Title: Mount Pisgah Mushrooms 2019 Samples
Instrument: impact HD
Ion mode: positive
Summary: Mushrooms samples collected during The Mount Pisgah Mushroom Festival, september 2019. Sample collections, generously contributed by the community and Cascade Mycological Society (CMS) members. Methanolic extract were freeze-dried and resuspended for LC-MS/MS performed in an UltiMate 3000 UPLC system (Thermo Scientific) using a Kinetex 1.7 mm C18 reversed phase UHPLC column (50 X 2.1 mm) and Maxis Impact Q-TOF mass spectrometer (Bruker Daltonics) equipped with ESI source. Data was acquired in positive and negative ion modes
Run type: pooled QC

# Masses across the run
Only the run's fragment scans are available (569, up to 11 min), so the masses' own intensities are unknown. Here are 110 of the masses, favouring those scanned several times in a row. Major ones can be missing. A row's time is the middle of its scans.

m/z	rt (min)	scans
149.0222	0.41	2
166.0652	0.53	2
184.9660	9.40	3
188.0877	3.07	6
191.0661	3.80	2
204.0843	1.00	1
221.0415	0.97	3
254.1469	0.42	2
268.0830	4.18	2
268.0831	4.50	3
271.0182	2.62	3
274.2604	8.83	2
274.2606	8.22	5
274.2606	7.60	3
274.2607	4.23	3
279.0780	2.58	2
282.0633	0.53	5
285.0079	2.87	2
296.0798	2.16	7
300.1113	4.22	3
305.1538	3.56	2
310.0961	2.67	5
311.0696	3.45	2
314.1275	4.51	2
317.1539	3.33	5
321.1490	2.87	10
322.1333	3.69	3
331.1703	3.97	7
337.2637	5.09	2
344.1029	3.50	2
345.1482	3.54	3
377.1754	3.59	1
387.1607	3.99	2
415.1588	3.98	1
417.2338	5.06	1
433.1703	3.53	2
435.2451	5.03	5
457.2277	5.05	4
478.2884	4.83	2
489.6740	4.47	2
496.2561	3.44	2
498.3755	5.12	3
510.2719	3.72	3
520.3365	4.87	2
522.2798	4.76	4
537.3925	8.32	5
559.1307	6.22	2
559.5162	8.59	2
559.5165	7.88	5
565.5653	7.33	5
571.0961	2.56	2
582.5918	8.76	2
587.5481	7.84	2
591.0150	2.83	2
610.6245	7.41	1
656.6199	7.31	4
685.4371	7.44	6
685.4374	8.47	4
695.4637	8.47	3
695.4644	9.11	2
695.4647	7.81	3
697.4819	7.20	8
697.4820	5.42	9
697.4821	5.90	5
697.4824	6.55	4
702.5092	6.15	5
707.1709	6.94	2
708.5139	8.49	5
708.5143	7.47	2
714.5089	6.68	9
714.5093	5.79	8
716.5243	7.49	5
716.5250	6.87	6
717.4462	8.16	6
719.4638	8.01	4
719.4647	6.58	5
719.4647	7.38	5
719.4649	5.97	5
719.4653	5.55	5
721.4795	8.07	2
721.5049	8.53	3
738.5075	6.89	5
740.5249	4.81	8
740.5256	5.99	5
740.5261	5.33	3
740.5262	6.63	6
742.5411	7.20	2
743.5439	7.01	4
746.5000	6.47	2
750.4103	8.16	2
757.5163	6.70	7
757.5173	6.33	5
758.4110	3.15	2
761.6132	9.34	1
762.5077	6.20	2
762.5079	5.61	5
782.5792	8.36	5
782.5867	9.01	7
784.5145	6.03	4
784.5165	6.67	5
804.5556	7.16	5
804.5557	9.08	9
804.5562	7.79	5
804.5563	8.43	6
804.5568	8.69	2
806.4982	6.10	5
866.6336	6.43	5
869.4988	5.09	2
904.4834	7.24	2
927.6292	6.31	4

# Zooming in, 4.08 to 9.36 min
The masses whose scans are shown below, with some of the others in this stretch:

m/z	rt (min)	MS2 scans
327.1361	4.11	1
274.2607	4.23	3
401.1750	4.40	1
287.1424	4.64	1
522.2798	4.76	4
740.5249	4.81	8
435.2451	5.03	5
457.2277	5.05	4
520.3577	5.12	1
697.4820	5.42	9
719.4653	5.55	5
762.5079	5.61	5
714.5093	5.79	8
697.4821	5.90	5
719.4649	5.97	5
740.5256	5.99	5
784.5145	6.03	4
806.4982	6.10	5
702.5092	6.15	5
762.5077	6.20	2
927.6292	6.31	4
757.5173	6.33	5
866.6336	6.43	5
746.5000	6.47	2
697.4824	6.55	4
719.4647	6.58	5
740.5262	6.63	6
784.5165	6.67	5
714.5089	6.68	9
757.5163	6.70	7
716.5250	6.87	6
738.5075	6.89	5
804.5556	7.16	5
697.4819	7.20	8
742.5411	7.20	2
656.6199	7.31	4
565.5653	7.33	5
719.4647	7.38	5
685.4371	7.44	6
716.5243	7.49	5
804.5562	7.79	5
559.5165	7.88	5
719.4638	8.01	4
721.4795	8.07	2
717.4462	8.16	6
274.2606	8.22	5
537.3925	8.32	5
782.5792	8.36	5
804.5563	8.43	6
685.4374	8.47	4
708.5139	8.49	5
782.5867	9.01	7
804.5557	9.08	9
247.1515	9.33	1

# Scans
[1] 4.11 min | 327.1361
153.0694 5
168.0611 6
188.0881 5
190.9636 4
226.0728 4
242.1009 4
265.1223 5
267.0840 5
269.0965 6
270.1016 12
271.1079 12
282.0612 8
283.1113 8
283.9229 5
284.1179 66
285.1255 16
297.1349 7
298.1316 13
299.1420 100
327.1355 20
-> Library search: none. Ranked ion formulas (unconfirmed): C21H20NaO2+ 0.13. Neutral losses: C2H2O to 285.1255.

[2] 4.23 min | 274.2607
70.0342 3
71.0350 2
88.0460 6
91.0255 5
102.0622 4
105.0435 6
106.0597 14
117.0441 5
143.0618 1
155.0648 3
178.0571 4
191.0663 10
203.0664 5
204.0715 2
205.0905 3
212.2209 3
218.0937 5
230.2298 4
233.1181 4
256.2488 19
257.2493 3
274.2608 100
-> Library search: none. No confident formula. Neutral losses: H2O to 256.2488.

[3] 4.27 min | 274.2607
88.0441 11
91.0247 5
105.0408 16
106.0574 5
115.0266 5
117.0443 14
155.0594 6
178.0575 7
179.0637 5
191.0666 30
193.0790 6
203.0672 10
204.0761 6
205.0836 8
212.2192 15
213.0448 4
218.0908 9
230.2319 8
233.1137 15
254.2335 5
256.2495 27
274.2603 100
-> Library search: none. No confident formula. Neutral losses: H2O to 256.2495.

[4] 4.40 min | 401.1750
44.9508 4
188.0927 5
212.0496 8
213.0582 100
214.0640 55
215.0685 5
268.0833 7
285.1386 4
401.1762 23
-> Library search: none. Ranked ion formulas (unconfirmed): C18H29N2O6S+ 0.15.

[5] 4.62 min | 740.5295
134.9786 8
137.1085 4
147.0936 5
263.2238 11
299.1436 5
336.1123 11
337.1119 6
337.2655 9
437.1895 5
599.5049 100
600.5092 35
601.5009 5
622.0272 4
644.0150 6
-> Likely the lipid PE 36:4 (C41H74NO8P, [M+H]+).
Assigned peaks:
  m/z 263.2238 C17H29NO+•
  m/z 299.1436 C22H19O+
  m/z 336.1123 C17H21O5P+•
  m/z 599.5049 C39H67O4+ (loss of C2H8NO4P)

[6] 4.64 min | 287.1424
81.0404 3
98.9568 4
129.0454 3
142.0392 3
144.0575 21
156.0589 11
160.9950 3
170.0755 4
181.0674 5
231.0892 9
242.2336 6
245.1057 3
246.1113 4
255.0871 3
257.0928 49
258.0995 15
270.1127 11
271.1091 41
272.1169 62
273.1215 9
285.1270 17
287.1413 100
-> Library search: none. Ranked ion formulas (unconfirmed): C14H24O4P+ 0.13.

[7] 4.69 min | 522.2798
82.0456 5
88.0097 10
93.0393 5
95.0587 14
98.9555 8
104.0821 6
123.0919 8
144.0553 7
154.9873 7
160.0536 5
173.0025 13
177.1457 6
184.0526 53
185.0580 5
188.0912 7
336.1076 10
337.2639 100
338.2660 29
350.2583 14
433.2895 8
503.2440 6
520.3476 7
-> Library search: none. No confident formula. By mass alone: 144.0553 C8H6N3+, 123.0919 C7H11N2+, 104.0821 C3H10N3O+.

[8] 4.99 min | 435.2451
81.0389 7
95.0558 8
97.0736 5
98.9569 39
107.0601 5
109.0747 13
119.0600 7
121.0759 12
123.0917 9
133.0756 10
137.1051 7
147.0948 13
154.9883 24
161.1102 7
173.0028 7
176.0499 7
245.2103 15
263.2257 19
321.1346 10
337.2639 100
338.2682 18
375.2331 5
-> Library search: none. No confident formula. By mass alone: 133.0756 C8H9N2+, 123.0917 C7H11N2+, 121.0759 C7H9N2+, 119.0600 C7H7N2+, 107.0601 C6H7N2+.

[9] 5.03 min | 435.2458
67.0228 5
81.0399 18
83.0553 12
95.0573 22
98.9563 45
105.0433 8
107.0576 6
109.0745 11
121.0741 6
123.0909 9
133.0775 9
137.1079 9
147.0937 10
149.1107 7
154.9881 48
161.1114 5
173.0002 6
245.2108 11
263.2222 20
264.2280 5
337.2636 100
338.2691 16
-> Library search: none. No confident formula. By mass alone: 137.1079 C8H13N2+, 123.0909 C7H11N2+.

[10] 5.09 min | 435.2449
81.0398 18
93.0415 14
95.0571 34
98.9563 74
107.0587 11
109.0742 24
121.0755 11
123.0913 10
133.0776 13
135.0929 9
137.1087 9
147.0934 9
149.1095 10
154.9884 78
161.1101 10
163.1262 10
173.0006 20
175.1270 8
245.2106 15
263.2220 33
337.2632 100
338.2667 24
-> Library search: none. No confident formula. By mass alone: 123.0913 C7H11N2+, 121.0755 C7H9N2+.

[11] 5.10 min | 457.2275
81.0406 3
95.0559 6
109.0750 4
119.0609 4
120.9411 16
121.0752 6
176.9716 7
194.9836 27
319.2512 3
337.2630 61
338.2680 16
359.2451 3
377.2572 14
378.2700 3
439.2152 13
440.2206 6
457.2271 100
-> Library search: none. No confident formula. Neutral losses: H2O to 439.2152. By mass alone: 121.0752 C7H9N2+.

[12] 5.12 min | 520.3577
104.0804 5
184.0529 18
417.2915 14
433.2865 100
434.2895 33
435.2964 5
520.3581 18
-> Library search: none. Ranked ion formulas (unconfirmed): C29H50N3O3S+ 0.14.

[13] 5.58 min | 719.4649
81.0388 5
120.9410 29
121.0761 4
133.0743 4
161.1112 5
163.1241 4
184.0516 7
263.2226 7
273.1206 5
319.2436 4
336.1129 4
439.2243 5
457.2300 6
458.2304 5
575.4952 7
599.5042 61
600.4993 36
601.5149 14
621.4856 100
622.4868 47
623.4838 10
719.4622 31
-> Best ion formula, uncertain: C39H69NaO8P+.
Assigned peaks:
  m/z 263.2226 C14H31O4+
  m/z 319.2436 C24H31+
  m/z 457.2300 C21H39NaO7P+
  m/z 599.5042 C37H68NaO4+ (loss of C2HO4P)
  m/z 621.4856 C39H66NaO4+ (loss of H3PO4)
  m/z 719.4622 precursor

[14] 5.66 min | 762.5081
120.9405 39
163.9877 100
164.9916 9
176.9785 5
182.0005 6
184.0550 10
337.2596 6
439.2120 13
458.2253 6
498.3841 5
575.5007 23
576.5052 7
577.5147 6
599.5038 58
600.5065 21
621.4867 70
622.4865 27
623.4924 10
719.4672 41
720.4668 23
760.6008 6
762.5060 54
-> A weak lead: PE 38:7, C43H72NO8P, [M+H]+.
Assigned peaks:
  m/z 182.0005 C7H5NO3P+
  m/z 439.2120 C22H34NO6P+•
  m/z 575.5007 C37H67O4+ (loss of C6H6NO4P)
  m/z 599.5038 C39H67O4+ (loss of C4H6NO4P)
  m/z 621.4867 C41H65O4+ (loss of C2H8NO4P)
  m/z 719.4672 C41H68O8P+ (loss of C2H5N)
  m/z 762.5060 precursor

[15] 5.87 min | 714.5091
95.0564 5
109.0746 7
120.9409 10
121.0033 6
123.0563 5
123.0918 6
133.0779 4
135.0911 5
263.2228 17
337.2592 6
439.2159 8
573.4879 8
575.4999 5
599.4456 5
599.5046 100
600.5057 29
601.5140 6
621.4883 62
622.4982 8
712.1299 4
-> Likely the lipid PE 34:3 (C39H72NO8P, [M+H]+). This scan alone may not settle the call.
Assigned peaks:
  m/z 263.2228 C14H31O4+
  m/z 573.4879 C37H65O4+ (loss of C2H8NO4P)
  m/z 599.4456 C34H64O6P+ (loss of C5H9NO2)
  m/z 622.4982 C37H69NO4P+ (loss of C2H4O4)

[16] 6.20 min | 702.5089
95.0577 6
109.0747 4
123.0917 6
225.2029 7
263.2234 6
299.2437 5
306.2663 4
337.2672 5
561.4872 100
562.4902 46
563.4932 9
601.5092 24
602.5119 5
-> Lipid: PE 33:2 (C38H72NO8P, [M+H]+). Sum composition; the individual chains are not resolved.
Assigned peaks:
  m/z 561.4872 C36H65O4+ (loss of C2H8NO4P)
  m/z 601.5092 C38H67NO4+•

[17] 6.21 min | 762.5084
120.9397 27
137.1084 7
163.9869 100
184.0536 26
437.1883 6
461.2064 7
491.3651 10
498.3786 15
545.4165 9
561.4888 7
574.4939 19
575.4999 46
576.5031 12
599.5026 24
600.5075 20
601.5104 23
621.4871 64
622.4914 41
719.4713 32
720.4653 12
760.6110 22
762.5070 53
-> [M+H]+ of PE 38:7, C43H72NO8P (rule-based lipid annotation).
Assigned peaks:
  m/z 461.2064 C25H34O6P+
  m/z 491.3651 C30H52O3P+
  m/z 561.4888 C36H65O4+
  m/z 599.5026 C39H67O4+ (loss of C4H6NO4P)
  m/z 621.4871 C41H65O4+ (loss of C2H8NO4P)
  m/z 762.5070 precursor

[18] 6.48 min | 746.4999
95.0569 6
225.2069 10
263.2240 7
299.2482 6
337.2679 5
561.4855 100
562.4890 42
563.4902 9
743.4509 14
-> Fragments are those of a phosphatidylserine. Mass fits PS 33:2, C39H72NO10P, as [M+H]+.
Assigned peaks:
  m/z 561.4855 C36H65O4+ (loss of C3H8NO6P)

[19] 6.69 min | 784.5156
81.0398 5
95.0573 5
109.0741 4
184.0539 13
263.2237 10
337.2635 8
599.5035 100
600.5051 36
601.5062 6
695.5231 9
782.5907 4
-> Lipid: PS 36:4 (C42H74NO10P, [M+H]+). Only the total of carbons and double bonds is known.
Assigned peaks:
  m/z 263.2237 C17H29NO+•
  m/z 599.5035 C39H67O4+ (loss of C3H8NO6P)

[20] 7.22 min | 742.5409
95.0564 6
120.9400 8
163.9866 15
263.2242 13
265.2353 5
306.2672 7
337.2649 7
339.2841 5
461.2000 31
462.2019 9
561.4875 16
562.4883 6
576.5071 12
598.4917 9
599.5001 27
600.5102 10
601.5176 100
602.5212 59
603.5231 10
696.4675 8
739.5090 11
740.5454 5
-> phosphatidylethanolamine; PE 36:3; C41H76NO8P; [M+H]+.
Assigned peaks:
  m/z 263.2242 C17H29NO+•
  m/z 561.4875 C36H65O4+ (loss of C5H12NO4P)
  m/z 599.5001 C39H67O4+
  m/z 600.5102 C35H71NO4P+ (loss of C6H6O4)
  m/z 601.5176 C39H69O4+ (loss of C2H8NO4P)

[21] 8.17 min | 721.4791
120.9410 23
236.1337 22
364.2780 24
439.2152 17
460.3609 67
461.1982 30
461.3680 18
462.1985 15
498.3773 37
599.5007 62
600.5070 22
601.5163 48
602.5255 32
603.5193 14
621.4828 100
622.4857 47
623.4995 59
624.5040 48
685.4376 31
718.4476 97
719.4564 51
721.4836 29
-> Likely the lipid PA 36:3 (C39H71O8P, [M+Na]+).

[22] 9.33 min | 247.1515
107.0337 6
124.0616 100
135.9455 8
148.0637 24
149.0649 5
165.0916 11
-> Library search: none. No confident formula.

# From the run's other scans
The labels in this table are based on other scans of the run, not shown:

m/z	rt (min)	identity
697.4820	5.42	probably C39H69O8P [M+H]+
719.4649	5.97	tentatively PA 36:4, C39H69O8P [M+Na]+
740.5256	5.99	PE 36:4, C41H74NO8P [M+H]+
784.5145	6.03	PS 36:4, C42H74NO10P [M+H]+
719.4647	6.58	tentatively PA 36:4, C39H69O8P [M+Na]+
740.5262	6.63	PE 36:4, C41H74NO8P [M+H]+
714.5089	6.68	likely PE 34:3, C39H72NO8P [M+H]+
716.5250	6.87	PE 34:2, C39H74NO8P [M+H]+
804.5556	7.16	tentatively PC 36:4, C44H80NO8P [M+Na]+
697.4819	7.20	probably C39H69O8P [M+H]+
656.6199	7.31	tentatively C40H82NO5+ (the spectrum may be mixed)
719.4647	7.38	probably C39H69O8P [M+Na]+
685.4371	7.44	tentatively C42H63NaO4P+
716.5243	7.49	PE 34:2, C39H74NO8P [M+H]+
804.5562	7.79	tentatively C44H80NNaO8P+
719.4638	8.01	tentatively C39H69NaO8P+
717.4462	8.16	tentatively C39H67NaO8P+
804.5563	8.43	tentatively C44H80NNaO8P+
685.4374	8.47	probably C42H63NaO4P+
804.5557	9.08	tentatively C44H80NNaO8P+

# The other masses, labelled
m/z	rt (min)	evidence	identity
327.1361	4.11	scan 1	unknown
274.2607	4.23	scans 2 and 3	unknown
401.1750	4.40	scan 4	unknown
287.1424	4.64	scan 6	unknown
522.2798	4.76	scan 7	unknown
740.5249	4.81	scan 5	likely PE 36:4, C41H74NO8P [M+H]+
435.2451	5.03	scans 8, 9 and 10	unknown
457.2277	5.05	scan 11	unknown
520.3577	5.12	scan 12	unknown
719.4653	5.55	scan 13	tentatively C39H69NaO8P+
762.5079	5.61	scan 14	tentatively PE 38:7, C43H72NO8P [M+H]+
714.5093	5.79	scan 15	likely PE 34:3, C39H72NO8P [M+H]+
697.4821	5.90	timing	probably [M+H]+ of the molecule that gives 719.4649 (tentatively PA 36:4)
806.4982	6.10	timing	probably [M+Na]+ of the molecule that gives 784.5145 (PS 36:4)
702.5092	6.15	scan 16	PE 33:2, C38H72NO8P [M+H]+
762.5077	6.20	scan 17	PE 38:7, C43H72NO8P [M+H]+
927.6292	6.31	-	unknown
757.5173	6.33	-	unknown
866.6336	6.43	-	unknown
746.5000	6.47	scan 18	PS 33:2, C39H72NO10P [M+H]+
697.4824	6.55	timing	probably [M+H]+ of the molecule that gives 719.4647 (tentatively PA 36:4)
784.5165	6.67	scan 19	PS 36:4, C42H74NO10P [M+H]+
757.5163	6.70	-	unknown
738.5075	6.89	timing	probably [M+Na]+ of the molecule that gives 716.5250 (PE 34:2)
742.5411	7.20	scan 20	PE 36:3, C41H76NO8P [M+H]+
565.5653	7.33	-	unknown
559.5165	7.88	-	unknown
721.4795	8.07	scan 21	likely PA 36:3, C39H71O8P [M+Na]+
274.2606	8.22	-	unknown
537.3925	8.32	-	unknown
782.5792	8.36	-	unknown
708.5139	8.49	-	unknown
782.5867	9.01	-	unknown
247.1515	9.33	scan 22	unknown

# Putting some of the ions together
- At 5.97 min, 2 masses probably come from one molecule, tentatively PA 36:4 (C39H69O8P): 719.4649 [M+Na]+ and 697.4821 [M+H]+.
- At 6.03 min, 2 masses probably come from one molecule, PS 36:4 (C42H74NO10P): 784.5145 [M+H]+ and 806.4982 [M+Na]+.
- At 6.58 min, 2 masses probably come from one molecule, tentatively PA 36:4 (C39H69O8P): 719.4647 [M+Na]+ and 697.4824 [M+H]+.
- At 6.87 min, 2 masses probably come from one molecule, PE 34:2 (C39H74NO8P): 716.5250 [M+H]+ and 738.5075 [M+Na]+.